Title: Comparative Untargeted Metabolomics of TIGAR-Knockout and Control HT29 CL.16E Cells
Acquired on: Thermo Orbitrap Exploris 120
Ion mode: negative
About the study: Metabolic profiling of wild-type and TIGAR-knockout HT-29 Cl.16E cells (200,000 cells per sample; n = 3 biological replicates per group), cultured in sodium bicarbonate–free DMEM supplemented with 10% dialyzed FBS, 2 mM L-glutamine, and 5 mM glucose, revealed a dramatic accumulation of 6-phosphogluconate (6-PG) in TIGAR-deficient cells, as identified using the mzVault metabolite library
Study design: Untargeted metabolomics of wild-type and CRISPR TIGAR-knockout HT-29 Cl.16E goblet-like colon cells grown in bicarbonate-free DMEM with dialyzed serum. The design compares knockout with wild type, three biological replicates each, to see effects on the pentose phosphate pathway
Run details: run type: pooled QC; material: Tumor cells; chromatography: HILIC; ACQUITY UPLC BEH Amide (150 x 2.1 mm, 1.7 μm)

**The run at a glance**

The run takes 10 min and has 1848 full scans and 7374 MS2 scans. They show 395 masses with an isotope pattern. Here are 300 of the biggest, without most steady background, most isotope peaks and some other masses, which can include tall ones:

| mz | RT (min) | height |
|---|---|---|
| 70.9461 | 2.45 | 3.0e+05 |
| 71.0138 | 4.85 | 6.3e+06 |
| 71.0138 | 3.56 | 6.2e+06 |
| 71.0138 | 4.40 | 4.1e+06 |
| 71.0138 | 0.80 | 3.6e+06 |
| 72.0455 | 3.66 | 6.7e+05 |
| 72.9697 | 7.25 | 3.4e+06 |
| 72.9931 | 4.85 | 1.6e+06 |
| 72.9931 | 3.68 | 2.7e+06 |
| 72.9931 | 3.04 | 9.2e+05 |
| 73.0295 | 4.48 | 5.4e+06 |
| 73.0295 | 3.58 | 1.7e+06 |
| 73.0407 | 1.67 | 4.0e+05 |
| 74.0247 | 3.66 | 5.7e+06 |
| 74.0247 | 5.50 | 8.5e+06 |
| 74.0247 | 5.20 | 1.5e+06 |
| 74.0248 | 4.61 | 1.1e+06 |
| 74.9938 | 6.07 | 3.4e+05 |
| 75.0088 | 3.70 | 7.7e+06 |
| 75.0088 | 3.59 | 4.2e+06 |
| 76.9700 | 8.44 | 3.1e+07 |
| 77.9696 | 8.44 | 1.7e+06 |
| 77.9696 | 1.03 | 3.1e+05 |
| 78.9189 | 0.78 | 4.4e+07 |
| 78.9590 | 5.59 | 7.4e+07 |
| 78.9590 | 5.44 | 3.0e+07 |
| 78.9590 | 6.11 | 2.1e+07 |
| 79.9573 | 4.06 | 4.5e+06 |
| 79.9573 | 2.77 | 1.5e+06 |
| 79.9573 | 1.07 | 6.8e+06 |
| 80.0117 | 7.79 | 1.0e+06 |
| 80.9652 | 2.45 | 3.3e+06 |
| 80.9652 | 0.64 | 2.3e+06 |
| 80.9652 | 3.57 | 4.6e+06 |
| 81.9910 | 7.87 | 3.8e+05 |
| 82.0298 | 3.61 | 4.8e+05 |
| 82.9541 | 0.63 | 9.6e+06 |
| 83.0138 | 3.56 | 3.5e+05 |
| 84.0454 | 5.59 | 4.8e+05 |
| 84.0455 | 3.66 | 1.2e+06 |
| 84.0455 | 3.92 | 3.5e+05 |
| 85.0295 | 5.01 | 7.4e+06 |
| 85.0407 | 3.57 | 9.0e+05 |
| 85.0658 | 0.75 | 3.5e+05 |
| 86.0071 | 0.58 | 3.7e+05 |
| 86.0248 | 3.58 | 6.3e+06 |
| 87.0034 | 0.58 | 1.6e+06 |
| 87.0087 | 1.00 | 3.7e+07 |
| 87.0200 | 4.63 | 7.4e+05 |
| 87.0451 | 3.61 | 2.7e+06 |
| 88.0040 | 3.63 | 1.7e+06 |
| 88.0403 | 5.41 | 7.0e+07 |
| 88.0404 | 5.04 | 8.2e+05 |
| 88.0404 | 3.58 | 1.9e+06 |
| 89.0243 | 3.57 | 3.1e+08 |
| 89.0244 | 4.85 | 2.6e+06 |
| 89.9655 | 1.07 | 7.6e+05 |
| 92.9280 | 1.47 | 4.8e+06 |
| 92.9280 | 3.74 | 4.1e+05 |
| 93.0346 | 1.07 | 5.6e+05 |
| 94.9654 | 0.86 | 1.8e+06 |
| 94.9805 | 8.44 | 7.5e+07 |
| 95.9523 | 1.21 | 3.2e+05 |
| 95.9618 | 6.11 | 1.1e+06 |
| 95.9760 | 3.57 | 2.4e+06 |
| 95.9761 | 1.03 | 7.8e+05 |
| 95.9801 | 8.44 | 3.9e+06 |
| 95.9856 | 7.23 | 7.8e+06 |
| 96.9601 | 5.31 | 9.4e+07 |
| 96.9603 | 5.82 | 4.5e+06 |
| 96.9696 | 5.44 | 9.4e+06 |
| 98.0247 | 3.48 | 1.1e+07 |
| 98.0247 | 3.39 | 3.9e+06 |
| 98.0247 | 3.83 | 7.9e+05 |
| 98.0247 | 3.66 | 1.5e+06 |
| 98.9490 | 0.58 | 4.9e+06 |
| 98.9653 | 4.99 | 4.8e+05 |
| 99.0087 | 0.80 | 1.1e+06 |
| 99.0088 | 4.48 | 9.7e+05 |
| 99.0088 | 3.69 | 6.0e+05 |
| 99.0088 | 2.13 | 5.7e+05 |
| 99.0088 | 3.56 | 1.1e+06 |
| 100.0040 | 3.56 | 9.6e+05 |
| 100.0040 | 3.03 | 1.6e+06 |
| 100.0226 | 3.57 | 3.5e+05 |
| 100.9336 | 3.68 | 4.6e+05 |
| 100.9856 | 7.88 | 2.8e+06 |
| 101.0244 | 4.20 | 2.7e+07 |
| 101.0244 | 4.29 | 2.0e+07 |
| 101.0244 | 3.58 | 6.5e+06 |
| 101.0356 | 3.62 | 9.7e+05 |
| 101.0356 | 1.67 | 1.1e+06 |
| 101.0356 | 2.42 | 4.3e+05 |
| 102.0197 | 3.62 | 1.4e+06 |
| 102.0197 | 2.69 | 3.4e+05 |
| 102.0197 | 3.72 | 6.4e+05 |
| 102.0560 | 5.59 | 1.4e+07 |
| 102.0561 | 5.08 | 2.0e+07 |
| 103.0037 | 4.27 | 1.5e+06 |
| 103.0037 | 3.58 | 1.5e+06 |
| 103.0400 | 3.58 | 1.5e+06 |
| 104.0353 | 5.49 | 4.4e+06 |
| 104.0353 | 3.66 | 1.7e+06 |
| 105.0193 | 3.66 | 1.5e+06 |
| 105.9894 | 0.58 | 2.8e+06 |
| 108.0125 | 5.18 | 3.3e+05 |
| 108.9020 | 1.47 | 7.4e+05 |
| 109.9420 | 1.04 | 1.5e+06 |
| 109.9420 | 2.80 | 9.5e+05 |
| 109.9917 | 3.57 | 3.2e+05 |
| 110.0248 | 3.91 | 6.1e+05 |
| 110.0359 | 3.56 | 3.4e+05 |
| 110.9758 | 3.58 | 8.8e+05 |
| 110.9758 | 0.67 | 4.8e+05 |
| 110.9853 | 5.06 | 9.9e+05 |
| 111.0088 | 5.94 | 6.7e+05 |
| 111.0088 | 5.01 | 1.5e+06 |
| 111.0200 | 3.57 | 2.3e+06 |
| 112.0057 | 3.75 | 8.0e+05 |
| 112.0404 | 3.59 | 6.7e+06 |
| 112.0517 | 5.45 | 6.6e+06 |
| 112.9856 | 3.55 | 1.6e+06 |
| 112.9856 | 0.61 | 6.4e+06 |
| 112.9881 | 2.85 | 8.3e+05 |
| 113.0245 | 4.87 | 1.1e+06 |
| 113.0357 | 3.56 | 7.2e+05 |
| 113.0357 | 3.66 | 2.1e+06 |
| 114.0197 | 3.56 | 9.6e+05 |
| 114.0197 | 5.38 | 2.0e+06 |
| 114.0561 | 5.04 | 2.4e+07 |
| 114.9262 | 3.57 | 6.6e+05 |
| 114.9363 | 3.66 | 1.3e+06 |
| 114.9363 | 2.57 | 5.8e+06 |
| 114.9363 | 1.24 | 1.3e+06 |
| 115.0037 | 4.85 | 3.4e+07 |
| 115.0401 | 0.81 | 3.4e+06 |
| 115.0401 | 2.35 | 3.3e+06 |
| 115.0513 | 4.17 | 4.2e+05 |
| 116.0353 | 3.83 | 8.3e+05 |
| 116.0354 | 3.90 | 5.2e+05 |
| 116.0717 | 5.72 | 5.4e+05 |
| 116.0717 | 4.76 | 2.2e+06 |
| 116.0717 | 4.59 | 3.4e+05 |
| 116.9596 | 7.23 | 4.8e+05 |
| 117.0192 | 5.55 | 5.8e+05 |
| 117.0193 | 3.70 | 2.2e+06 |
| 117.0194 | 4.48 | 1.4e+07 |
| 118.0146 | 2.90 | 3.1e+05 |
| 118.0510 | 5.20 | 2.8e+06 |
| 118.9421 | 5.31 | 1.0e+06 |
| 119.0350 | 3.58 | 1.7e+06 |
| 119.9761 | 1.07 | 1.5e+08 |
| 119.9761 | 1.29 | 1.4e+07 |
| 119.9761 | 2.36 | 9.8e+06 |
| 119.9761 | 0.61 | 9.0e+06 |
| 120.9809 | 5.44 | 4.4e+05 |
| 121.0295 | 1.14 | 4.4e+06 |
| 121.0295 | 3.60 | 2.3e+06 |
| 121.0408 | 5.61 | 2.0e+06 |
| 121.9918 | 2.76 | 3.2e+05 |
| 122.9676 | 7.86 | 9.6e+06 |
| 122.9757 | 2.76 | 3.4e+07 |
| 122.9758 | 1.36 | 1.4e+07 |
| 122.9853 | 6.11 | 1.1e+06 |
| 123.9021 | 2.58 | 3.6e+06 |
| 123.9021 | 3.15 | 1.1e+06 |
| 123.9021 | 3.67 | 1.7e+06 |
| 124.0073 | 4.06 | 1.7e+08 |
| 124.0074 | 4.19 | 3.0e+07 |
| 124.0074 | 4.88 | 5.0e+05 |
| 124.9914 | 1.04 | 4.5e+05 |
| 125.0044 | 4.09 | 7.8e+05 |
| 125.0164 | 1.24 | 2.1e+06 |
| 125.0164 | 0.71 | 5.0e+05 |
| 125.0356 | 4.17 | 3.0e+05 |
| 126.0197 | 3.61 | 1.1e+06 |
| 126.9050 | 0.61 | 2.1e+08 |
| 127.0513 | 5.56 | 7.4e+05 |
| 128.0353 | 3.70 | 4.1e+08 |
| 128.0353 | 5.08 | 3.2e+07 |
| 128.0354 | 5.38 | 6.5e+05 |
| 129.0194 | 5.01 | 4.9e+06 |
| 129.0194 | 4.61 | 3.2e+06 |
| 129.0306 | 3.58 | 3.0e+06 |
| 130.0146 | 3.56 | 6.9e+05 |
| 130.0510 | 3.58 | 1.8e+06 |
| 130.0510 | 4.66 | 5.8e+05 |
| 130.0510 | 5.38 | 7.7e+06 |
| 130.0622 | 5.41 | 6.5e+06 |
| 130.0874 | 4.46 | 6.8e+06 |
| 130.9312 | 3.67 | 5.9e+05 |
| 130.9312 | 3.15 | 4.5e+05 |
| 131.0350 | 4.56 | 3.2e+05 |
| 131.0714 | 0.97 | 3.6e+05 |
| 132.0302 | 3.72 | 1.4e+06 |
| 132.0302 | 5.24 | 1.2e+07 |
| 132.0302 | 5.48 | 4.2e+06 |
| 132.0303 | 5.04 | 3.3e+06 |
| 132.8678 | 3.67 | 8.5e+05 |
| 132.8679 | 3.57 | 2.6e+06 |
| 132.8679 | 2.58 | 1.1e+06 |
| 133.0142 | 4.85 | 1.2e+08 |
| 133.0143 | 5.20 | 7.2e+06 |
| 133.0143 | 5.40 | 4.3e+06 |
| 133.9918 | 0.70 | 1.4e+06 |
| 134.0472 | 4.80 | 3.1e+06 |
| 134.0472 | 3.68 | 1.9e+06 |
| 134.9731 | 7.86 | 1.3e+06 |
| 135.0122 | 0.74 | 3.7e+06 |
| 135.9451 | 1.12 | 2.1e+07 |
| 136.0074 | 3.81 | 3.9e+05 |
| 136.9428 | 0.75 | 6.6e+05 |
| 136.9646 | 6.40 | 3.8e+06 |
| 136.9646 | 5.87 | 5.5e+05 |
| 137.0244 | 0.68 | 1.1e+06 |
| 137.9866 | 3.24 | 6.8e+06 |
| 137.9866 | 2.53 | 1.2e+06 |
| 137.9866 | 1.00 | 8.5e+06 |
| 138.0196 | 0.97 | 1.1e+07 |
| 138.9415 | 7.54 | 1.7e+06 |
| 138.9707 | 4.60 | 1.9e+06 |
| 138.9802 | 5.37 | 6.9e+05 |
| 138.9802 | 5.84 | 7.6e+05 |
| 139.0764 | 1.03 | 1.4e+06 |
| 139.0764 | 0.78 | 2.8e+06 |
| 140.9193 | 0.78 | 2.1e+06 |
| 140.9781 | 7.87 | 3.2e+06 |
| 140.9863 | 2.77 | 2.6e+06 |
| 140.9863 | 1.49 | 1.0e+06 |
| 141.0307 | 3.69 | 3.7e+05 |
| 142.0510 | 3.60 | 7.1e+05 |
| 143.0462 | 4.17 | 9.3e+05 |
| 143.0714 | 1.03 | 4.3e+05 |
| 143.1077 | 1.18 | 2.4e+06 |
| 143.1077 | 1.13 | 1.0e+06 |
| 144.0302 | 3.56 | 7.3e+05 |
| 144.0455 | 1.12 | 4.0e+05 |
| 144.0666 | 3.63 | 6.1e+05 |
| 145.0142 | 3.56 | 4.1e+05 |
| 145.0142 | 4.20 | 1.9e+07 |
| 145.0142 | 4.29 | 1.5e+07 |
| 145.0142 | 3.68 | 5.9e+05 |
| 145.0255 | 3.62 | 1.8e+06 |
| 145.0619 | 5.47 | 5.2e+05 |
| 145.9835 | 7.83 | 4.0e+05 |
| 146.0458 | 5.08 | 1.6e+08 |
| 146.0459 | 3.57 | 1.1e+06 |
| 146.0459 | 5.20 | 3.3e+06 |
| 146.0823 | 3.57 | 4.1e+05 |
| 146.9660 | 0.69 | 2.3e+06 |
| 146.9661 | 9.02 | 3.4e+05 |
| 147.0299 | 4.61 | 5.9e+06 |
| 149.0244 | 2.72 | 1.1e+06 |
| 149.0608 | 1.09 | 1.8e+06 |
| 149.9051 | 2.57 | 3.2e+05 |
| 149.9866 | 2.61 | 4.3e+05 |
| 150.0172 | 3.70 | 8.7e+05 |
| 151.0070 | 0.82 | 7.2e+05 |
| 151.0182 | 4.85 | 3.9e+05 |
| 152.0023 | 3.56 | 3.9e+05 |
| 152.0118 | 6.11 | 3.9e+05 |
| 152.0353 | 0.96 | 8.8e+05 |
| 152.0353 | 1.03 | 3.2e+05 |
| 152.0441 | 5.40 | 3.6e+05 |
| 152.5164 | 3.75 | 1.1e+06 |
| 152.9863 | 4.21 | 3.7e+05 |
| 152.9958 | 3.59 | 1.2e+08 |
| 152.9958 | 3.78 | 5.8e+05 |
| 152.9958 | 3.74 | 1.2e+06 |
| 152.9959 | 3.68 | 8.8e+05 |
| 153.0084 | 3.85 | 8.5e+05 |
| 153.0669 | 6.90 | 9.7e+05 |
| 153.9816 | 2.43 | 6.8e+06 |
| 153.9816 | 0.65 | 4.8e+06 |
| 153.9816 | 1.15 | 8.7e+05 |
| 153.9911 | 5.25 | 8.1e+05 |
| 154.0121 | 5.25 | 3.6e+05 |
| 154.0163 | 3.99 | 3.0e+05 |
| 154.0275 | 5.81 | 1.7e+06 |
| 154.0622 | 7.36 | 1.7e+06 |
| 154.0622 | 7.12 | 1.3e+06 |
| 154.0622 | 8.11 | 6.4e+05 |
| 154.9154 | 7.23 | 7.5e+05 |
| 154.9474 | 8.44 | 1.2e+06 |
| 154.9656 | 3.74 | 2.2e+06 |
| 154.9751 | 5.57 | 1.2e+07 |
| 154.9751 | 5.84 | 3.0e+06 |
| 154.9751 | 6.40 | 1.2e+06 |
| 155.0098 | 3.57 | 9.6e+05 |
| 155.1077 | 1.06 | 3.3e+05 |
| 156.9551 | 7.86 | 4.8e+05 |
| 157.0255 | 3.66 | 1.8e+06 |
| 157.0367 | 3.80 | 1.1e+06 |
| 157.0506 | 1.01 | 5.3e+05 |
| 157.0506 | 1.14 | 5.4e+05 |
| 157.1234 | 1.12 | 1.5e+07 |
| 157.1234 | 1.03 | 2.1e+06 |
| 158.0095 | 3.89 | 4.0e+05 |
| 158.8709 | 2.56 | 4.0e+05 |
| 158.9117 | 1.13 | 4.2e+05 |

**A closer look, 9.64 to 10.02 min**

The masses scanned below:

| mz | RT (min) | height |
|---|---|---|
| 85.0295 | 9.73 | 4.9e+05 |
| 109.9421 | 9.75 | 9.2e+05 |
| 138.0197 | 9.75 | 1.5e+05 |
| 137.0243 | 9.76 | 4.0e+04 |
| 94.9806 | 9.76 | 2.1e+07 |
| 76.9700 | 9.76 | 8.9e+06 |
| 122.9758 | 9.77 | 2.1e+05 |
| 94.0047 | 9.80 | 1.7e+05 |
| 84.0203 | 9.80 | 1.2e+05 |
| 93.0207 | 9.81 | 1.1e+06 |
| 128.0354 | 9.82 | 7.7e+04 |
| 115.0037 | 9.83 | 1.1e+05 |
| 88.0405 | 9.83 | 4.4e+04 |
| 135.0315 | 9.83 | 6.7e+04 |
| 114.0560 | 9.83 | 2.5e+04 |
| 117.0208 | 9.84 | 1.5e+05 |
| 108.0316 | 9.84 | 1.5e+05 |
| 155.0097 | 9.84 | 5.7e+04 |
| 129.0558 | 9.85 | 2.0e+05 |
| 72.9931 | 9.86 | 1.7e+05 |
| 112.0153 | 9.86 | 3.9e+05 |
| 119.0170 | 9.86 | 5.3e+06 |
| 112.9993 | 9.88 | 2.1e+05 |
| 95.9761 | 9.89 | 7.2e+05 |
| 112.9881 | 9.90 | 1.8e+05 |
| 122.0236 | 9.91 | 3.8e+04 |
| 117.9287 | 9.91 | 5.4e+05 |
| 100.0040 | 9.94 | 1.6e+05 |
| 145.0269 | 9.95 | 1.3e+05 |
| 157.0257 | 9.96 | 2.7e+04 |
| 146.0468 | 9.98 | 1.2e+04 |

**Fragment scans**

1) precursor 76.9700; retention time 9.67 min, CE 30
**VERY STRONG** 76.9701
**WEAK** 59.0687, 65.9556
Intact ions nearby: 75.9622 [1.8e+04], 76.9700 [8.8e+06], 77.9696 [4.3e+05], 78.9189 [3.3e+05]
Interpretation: Tentative composition CHO2S-. Another ion of the same compound would help confirm this.

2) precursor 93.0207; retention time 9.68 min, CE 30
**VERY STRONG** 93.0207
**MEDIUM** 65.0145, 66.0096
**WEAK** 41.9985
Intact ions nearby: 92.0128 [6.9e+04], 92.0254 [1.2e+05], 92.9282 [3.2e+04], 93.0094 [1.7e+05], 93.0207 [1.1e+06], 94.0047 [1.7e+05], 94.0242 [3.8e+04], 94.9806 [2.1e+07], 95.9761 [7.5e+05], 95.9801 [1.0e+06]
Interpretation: Ion C3HN4-, likely [M-H]- of C3H2N4; structure open.

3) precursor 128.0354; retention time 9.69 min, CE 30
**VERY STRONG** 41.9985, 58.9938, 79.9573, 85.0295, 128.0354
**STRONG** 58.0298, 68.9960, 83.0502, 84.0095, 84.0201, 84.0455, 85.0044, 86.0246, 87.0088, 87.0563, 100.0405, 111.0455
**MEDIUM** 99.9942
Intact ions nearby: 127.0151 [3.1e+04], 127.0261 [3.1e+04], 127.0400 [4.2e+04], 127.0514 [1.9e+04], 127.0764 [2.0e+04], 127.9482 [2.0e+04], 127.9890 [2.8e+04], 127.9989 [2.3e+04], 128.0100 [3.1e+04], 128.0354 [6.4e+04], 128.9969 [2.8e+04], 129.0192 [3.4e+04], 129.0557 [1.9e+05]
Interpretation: The ion is C5H6NO3-. The spectrum may be mixed.

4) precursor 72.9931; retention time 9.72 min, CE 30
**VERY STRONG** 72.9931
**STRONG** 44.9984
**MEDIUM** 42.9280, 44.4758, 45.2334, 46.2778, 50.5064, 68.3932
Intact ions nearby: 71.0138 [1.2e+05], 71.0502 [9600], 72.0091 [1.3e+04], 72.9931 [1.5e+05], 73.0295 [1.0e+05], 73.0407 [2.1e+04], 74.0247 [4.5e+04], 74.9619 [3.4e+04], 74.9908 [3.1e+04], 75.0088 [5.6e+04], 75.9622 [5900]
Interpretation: The ion is C2HO3-.

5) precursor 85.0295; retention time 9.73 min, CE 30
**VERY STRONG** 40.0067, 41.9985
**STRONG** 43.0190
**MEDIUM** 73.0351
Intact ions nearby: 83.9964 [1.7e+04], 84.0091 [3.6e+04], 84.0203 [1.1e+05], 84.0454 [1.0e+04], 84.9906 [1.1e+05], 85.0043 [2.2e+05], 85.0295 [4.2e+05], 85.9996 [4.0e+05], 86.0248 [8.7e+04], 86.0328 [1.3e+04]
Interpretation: Tentative composition C4H5O2-. Much of the strong signal is not assigned to this ion.

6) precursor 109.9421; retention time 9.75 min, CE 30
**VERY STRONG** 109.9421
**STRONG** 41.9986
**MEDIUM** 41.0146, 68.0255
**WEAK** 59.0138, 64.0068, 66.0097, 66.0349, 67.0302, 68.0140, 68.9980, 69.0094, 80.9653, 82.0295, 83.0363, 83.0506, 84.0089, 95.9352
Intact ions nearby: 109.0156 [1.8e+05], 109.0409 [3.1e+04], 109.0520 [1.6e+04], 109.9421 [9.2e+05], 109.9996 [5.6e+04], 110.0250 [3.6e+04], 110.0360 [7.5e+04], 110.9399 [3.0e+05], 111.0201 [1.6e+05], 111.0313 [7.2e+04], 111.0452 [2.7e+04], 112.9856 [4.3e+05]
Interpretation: Not annotated.

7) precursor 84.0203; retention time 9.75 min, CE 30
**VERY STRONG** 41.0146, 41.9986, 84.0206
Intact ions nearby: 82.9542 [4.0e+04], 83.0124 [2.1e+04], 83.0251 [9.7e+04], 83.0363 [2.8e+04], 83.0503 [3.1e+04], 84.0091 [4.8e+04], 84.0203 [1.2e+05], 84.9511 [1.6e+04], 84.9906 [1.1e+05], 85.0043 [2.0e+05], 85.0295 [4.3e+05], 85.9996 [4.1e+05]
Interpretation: Tentative composition C2H2N3O-. Estimated probability 0.90.
Peak assignments:
  41.9986 CNO- loss of CH2N2
  84.0206 C2H2N3O- precursor

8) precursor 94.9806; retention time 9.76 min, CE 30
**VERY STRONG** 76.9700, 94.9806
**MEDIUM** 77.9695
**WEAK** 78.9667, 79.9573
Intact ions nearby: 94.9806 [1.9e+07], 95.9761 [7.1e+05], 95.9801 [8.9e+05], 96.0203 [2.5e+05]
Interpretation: Likely inorganic or metal-containing ion. Estimated probability 0.80.

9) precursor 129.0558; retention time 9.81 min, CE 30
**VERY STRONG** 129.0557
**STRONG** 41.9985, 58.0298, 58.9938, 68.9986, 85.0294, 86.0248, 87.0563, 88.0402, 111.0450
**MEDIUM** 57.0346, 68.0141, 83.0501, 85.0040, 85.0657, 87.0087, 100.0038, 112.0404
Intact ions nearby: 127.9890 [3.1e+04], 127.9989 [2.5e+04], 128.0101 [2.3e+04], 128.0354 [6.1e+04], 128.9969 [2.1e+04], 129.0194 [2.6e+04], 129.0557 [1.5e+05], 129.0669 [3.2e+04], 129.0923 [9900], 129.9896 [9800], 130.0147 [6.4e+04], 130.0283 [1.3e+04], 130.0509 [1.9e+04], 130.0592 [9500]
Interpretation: The ion is C6H9O3-.

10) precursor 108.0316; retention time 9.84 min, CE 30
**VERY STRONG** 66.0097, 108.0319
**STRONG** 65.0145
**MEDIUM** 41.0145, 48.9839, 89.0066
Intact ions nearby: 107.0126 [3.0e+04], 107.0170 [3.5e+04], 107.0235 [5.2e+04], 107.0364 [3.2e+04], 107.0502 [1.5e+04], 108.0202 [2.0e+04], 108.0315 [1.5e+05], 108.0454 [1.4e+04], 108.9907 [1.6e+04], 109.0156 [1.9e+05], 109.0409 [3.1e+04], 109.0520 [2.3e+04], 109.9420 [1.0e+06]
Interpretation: Ion C3H2N5-, likely [M-H]- of C3H3N5; structure open. Estimated probability 0.98.

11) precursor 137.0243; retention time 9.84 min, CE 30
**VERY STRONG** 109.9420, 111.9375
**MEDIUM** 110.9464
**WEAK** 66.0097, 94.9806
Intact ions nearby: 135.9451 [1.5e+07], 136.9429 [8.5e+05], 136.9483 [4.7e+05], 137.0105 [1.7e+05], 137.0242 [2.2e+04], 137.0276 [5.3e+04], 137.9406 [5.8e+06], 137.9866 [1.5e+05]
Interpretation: The ion is C7H5O3-. Much of the strong signal is not assigned to this ion. The spectrum may be mixed.

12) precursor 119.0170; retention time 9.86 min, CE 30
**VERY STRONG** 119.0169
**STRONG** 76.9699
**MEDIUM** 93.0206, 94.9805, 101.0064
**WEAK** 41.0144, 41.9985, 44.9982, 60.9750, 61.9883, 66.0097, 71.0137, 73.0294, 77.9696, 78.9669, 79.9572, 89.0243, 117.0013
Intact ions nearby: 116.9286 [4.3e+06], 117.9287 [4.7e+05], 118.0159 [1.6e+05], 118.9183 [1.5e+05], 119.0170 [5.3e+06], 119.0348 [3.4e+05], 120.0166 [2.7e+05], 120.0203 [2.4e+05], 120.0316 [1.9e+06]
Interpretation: Precursor loses H2O to 101.0064, C3H6 to 76.9699. Low-mass fragments fit 73.0294 C3H5O2-.

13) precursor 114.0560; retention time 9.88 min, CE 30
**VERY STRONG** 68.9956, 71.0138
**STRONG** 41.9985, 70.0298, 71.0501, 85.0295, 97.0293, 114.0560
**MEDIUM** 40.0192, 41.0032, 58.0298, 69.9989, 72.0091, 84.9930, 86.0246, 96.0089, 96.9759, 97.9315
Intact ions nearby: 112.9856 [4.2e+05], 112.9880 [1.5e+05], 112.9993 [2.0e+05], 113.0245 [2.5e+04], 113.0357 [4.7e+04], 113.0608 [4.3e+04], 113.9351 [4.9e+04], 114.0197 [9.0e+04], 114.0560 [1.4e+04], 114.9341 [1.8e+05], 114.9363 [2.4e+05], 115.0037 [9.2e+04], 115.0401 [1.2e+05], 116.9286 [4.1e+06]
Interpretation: The ion is C5H8NO2-. Estimated probability 1.00. The spectrum may be mixed.
Peak assignments:
  40.0192 C2H2N- loss of C3H6O2
  41.0032 C2HO- loss of C3H7NO
  41.9985 CNO- loss of C4H8O
  58.0298 C2H4NO- loss of C3H4O
  70.0298 C3H4NO- loss of C2H4O
  71.0138 C3H3O2- loss of C2H5N
  71.0501 C4H7O- loss of HNCO
  72.0091 C2H2NO2- loss of C3H6
  85.0295 C4H5O2- loss of CH3N
  86.0246 C3H4NO2- loss of C2H4
  97.0293 C5H5O2- loss of NH3
  114.0560 C5H8NO2- precursor

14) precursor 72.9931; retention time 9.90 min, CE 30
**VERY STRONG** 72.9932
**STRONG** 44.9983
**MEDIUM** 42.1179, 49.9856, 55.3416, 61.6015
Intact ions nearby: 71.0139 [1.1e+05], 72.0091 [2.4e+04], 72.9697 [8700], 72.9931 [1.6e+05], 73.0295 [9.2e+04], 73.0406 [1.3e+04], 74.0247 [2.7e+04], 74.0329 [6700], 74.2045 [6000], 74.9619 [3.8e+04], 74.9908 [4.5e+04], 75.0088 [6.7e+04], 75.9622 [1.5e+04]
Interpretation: Ion C2HO3-, likely [M-H]- of C2H2O3; structure open.

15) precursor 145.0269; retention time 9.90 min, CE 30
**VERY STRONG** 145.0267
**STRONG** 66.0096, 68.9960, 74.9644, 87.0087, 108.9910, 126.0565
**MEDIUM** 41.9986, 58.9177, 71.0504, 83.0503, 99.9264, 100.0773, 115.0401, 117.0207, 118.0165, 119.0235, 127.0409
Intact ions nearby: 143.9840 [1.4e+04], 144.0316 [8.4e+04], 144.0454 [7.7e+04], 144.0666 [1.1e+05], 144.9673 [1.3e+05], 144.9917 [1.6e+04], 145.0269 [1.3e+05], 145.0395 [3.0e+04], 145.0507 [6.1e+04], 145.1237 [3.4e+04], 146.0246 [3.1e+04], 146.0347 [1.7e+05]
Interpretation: Low-mass fragments fit 87.0087 C3H3O3-. The spectrum may be mixed.

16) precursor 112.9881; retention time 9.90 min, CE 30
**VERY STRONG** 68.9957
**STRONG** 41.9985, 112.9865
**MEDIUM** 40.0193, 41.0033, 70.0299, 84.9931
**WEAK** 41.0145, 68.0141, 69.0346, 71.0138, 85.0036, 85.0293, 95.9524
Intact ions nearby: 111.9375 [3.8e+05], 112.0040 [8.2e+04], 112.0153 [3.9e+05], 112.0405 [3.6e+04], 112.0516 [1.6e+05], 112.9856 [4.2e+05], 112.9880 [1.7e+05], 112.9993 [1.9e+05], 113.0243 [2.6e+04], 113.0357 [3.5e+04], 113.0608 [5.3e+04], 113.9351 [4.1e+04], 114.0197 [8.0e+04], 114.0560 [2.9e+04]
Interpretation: Tentative composition C4HO4-. This scan alone may not settle the call. The spectrum may be mixed.

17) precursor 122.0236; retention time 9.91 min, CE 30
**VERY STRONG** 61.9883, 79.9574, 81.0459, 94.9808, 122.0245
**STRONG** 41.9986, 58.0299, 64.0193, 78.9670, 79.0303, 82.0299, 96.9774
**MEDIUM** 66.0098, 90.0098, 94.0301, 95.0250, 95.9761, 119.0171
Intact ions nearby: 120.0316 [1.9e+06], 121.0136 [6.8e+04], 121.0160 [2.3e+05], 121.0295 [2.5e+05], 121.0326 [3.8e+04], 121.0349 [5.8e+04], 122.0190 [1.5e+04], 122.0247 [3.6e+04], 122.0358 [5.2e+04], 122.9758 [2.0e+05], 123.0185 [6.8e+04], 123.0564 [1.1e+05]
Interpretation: Tentative composition C6H4NO2-. The spectrum may be mixed.

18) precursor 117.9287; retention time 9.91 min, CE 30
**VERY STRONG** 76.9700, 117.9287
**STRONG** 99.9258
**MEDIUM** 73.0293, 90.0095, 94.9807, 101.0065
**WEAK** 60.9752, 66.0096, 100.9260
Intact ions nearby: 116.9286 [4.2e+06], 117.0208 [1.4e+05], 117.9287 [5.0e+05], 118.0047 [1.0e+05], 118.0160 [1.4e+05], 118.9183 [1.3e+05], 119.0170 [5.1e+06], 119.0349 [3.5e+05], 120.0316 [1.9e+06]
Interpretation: Likely inorganic or metal-containing ion. Estimated probability 0.80.

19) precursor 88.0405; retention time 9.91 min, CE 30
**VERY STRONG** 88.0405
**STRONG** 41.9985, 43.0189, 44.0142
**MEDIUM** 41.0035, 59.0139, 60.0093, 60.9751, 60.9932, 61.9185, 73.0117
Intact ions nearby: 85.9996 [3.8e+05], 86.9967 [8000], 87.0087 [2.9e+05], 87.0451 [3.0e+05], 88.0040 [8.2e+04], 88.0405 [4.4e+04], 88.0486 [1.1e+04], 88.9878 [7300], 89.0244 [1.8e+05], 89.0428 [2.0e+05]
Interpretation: Precursor loses CH3NO to 43.0189, C2H6O to 41.9985. Low-mass fragments fit 59.0139 C2H3O2-, 43.0189 C2H3O-, 41.0035 C2HO-. The spectrum may be mixed.

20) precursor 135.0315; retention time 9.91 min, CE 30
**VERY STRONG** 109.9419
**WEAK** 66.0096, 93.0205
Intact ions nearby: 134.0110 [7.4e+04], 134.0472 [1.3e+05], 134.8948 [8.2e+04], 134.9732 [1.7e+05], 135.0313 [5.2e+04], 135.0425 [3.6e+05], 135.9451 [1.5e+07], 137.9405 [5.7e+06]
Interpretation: Tentative composition C5H3N4O-. Much of the strong signal is not assigned to this ion. The spectrum may be mixed.

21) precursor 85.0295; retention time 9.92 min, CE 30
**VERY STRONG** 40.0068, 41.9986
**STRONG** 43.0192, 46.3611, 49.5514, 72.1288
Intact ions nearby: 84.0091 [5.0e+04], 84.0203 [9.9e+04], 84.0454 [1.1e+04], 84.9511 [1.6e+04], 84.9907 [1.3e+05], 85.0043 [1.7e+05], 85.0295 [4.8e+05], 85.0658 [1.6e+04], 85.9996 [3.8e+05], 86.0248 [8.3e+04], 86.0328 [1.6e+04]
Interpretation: Tentative composition C4H5O2-. Much of the strong signal is not assigned to this ion.

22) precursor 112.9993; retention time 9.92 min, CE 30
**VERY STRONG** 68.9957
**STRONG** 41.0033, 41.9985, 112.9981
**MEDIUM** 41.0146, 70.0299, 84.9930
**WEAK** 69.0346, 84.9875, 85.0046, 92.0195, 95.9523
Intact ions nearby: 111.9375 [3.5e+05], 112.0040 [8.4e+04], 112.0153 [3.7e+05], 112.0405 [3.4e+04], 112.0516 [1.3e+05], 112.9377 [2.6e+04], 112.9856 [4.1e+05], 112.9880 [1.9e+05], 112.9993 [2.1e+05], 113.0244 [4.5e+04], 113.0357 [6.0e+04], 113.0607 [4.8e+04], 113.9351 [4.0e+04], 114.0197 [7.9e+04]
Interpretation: Ion C3HN2O3-, likely [M-H]- of C3H2N2O3; structure open. The spectrum may be mixed.

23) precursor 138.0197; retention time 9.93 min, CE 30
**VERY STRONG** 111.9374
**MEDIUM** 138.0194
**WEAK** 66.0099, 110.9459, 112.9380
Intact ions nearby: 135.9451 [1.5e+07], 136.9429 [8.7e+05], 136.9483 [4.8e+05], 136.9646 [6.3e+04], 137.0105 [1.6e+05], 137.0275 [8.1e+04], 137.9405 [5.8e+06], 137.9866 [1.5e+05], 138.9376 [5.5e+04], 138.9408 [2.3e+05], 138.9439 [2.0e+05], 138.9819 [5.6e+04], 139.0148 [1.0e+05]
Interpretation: Likely inorganic or metal-containing ion. This scan alone may not settle the call. Estimated probability 0.78. The spectrum may be mixed.

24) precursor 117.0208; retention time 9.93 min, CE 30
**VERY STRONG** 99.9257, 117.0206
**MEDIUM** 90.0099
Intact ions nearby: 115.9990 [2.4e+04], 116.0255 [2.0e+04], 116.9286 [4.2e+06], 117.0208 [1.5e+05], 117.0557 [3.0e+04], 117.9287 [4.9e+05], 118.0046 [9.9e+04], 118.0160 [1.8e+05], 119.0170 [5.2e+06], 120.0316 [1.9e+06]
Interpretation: Likely inorganic or metal-containing ion. Estimated probability 0.80. The spectrum may be mixed.

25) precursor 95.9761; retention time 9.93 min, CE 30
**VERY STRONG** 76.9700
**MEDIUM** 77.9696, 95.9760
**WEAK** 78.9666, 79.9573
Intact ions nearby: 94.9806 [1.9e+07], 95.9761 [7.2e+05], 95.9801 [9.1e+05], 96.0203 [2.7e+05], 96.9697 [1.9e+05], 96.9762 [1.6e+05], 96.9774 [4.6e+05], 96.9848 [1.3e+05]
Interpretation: Likely inorganic or metal-containing ion. Estimated probability 0.80. The spectrum may be mixed.

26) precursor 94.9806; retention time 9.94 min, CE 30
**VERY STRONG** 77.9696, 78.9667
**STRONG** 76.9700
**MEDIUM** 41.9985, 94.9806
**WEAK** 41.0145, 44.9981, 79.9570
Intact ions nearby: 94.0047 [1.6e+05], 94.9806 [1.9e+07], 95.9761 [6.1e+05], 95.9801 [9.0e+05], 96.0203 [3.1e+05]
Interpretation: Likely inorganic or metal-containing ion. Estimated probability 0.80.

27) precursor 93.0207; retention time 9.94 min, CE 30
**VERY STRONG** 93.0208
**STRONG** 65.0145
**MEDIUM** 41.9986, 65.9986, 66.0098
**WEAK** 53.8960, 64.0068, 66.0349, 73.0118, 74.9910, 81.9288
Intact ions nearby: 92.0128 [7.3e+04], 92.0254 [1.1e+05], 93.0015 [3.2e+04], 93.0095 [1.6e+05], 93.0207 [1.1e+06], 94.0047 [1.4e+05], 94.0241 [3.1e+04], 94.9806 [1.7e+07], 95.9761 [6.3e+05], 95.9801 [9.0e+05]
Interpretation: Ion C3HN4-, likely [M-H]- of C3H2N4; structure open.

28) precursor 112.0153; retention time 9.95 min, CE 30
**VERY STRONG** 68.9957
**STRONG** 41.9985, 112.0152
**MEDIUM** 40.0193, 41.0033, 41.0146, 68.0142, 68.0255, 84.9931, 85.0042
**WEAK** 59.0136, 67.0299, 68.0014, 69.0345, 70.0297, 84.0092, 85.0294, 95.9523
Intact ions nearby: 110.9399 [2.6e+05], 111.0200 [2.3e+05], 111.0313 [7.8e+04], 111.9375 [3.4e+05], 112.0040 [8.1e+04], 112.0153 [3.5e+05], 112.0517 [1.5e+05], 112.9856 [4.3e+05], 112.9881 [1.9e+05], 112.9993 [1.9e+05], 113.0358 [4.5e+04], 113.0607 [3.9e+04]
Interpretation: Ion C3H2N3O2-, likely [M-H]- of C3H3N3O2; structure open. The spectrum may be mixed.

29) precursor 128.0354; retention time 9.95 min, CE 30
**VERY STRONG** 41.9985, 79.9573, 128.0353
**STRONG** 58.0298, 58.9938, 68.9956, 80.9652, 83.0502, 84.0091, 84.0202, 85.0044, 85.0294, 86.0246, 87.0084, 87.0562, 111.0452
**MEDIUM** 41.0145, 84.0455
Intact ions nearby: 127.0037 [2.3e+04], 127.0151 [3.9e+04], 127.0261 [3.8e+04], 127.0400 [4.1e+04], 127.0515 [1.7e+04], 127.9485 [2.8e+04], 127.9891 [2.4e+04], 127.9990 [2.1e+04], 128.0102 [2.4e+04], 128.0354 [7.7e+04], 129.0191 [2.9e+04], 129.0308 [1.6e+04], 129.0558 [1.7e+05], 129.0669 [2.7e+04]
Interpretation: The ion is C5H6NO3-. The spectrum may be mixed.

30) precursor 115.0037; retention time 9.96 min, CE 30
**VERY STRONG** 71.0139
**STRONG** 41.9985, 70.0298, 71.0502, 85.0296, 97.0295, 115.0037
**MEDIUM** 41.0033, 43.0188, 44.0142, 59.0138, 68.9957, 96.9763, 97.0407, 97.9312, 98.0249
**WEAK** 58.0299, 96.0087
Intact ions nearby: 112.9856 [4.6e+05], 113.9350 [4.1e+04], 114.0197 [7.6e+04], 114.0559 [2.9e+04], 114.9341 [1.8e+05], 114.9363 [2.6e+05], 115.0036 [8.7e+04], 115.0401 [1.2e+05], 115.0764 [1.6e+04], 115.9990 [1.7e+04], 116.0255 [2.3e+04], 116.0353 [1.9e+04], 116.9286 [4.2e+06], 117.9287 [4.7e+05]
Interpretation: The ion is C4H3O4-. The spectrum may be mixed.

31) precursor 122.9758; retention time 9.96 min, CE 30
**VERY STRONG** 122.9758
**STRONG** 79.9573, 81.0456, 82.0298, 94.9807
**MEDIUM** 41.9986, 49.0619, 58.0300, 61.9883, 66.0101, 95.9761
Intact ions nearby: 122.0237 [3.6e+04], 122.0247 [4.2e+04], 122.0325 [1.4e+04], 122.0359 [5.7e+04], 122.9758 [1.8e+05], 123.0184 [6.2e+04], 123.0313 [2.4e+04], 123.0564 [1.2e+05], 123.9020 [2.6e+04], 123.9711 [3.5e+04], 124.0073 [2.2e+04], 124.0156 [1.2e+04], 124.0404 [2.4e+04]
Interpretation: The ion is C2H3O4S-. The spectrum may be mixed.

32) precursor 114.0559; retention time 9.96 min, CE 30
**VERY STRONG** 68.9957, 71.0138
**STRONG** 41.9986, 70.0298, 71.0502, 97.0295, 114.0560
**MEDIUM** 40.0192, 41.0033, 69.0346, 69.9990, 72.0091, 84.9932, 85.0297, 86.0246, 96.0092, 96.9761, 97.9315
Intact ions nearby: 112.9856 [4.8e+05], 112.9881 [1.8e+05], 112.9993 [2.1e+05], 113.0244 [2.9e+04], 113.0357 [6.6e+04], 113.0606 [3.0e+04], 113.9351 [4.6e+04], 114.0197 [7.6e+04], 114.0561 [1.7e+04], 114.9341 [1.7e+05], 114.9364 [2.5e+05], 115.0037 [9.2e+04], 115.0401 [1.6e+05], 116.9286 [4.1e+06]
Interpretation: The ion is C5H8NO2-. Estimated probability 1.00. The spectrum may be mixed.
Peak assignments:
  40.0192 C2H2N- loss of C3H6O2
  41.0033 C2HO- loss of C3H7NO
  41.9986 CNO- loss of C4H8O
  69.0346 C4H5O- loss of CH3NO
  70.0298 C3H4NO- loss of C2H4O
  71.0138 C3H3O2- loss of C2H5N
  71.0502 C4H7O- loss of HNCO
  72.0091 C2H2NO2- loss of C3H6
  85.0297 C4H5O2- loss of CH3N
  86.0246 C3H4NO2- loss of C2H4
  97.0295 C5H5O2- loss of NH3
  114.0560 C5H8NO2- precursor

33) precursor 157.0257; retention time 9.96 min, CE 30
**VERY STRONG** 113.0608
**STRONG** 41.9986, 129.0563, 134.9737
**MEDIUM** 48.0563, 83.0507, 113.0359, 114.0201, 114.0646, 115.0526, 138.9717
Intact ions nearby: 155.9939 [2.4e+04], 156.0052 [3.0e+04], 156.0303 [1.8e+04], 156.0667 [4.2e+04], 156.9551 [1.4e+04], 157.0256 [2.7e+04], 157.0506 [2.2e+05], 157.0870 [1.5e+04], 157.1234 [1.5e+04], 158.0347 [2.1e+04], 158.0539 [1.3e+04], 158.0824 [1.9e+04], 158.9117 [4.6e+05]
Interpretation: The ion is C5H5N2O4-. Much of the strong signal is not assigned to this ion. The spectrum may be mixed.

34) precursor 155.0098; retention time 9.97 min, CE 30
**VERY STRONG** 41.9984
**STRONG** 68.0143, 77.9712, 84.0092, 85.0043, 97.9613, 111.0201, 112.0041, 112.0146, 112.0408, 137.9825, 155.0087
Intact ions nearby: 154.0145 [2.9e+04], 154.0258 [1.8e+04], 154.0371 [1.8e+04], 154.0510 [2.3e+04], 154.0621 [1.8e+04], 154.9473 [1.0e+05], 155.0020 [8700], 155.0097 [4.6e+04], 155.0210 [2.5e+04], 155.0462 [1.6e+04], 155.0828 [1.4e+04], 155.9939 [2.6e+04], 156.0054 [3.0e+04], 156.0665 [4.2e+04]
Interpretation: Precursor loses HNCO to 112.0041, CO2 to 111.0201. Low-mass fragments fit 112.0041 C4H2NO3-, 111.0201 C4H3N2O2-, 84.0092 C3H2NO2-, 68.0143 C3H2NO-. The spectrum may be mixed.

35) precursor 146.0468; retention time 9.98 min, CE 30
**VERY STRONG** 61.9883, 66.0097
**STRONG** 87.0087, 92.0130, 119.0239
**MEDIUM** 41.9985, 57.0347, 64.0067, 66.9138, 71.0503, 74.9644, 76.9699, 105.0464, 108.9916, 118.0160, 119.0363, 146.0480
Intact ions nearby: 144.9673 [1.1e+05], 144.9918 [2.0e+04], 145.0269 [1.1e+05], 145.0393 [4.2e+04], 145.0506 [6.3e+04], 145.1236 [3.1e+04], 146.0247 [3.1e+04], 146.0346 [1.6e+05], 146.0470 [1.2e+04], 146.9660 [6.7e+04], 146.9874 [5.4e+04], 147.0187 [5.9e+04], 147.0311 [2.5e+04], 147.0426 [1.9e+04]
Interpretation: Low-mass fragments fit 87.0087 C3H3O3-, 71.0503 C4H7O-, 57.0347 C3H5O-. The spectrum may be mixed.

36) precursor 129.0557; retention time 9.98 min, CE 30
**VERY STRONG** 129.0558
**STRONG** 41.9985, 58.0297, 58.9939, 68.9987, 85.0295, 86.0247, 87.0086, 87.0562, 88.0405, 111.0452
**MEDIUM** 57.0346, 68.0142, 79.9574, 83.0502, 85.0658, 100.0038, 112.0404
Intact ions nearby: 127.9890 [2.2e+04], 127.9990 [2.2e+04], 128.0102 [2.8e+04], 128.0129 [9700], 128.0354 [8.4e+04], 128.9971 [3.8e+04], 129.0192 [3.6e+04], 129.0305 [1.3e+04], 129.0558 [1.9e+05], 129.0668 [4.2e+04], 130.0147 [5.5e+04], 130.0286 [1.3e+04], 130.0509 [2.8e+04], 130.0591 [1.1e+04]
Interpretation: The ion is C6H9O3-.

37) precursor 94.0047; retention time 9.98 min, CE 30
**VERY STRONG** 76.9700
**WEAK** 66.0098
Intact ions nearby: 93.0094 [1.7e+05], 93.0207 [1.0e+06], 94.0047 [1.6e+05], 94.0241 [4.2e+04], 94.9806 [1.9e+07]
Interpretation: The ion is C3N3O-. Another ion of the same compound would help confirm this. Much of the strong signal is not assigned to this ion.

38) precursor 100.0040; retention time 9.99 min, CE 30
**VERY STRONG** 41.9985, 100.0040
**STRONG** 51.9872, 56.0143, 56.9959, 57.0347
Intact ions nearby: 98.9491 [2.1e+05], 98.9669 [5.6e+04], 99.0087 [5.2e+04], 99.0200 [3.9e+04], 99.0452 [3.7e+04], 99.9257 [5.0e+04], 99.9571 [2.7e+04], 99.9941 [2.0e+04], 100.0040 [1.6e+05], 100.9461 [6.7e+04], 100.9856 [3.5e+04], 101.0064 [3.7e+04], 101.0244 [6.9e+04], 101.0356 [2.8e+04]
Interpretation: Precursor loses CO2 to 56.0143. Low-mass fragments fit 56.0143 C2H2NO-.

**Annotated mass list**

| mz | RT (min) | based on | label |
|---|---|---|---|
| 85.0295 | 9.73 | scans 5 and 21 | tentatively C4H5O2- (the spectrum may be mixed) |
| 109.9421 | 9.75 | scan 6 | no label |
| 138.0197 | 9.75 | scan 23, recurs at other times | probably an inorganic or metal-containing ion (perhaps background, or a peak's tail) |
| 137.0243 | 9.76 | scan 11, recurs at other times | probably C7H5O3- (the spectrum may be mixed) (perhaps background, or a peak's tail) |
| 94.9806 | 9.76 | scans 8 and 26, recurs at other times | probably an inorganic or metal-containing ion (perhaps background, or a peak's tail) |
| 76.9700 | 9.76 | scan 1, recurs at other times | tentatively CHO2S- (perhaps background, or a peak's tail) |
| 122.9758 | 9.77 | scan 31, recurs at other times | probably C2H3O4S- (the spectrum may be mixed) (perhaps background, or a peak's tail) |
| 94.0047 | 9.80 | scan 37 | probably C3N3O- (the spectrum may be mixed) |
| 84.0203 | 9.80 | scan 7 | tentatively C2H2N3O- |
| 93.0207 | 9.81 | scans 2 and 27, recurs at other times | probably C3H2N4 [M-H]- (perhaps background, or a peak's tail) |
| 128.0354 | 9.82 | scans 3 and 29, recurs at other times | probably C5H6NO3- (the spectrum may be mixed) (perhaps background, or a peak's tail) |
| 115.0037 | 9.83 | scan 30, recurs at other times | probably C4H3O4- (the spectrum may be mixed) (perhaps background, or a peak's tail) |
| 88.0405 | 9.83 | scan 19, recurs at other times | no label (perhaps background, or a peak's tail) |
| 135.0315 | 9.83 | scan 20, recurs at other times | tentatively C5H3N4O- (the spectrum may be mixed) (perhaps background, or a peak's tail) |
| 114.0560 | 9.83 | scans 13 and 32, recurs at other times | C5H8NO2- (the spectrum may be mixed) (perhaps background, or a peak's tail) |
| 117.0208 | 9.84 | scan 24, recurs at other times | probably an inorganic or metal-containing ion (perhaps background, or a peak's tail) |
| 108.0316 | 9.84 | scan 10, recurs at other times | probably C3H3N5 [M-H]- (perhaps background, or a peak's tail) |
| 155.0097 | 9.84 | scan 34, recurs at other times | no label (perhaps background, or a peak's tail) |
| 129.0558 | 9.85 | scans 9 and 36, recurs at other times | probably C6H9O3- (perhaps background, or a peak's tail) |
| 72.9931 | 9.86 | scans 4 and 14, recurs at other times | probably C2H2O3 [M-H]- (perhaps background, or a peak's tail) |
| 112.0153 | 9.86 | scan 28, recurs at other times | probably C3H3N3O2 [M-H]- (the spectrum may be mixed) (perhaps background, or a peak's tail) |
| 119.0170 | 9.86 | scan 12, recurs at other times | no label (perhaps background, or a peak's tail) |
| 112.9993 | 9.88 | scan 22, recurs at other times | probably C3H2N2O3 [M-H]- (the spectrum may be mixed) (perhaps background, or a peak's tail) |
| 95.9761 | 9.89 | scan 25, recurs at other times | probably an inorganic or metal-containing ion (perhaps background, or a peak's tail) |
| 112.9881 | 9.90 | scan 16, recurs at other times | tentatively C4HO4- (the spectrum may be mixed) (perhaps background, or a peak's tail) |
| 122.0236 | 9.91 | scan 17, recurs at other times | tentatively C6H4NO2- (the spectrum may be mixed) (perhaps background, or a peak's tail) |
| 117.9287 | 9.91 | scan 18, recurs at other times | probably an inorganic or metal-containing ion (perhaps background, or a peak's tail) |
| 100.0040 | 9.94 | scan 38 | no label |
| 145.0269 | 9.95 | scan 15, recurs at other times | no label (perhaps background, or a peak's tail) |
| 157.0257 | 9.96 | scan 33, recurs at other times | probably C5H5N2O4- (the spectrum may be mixed) (perhaps background, or a peak's tail) |
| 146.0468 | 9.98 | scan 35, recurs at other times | no label (perhaps background, or a peak's tail) |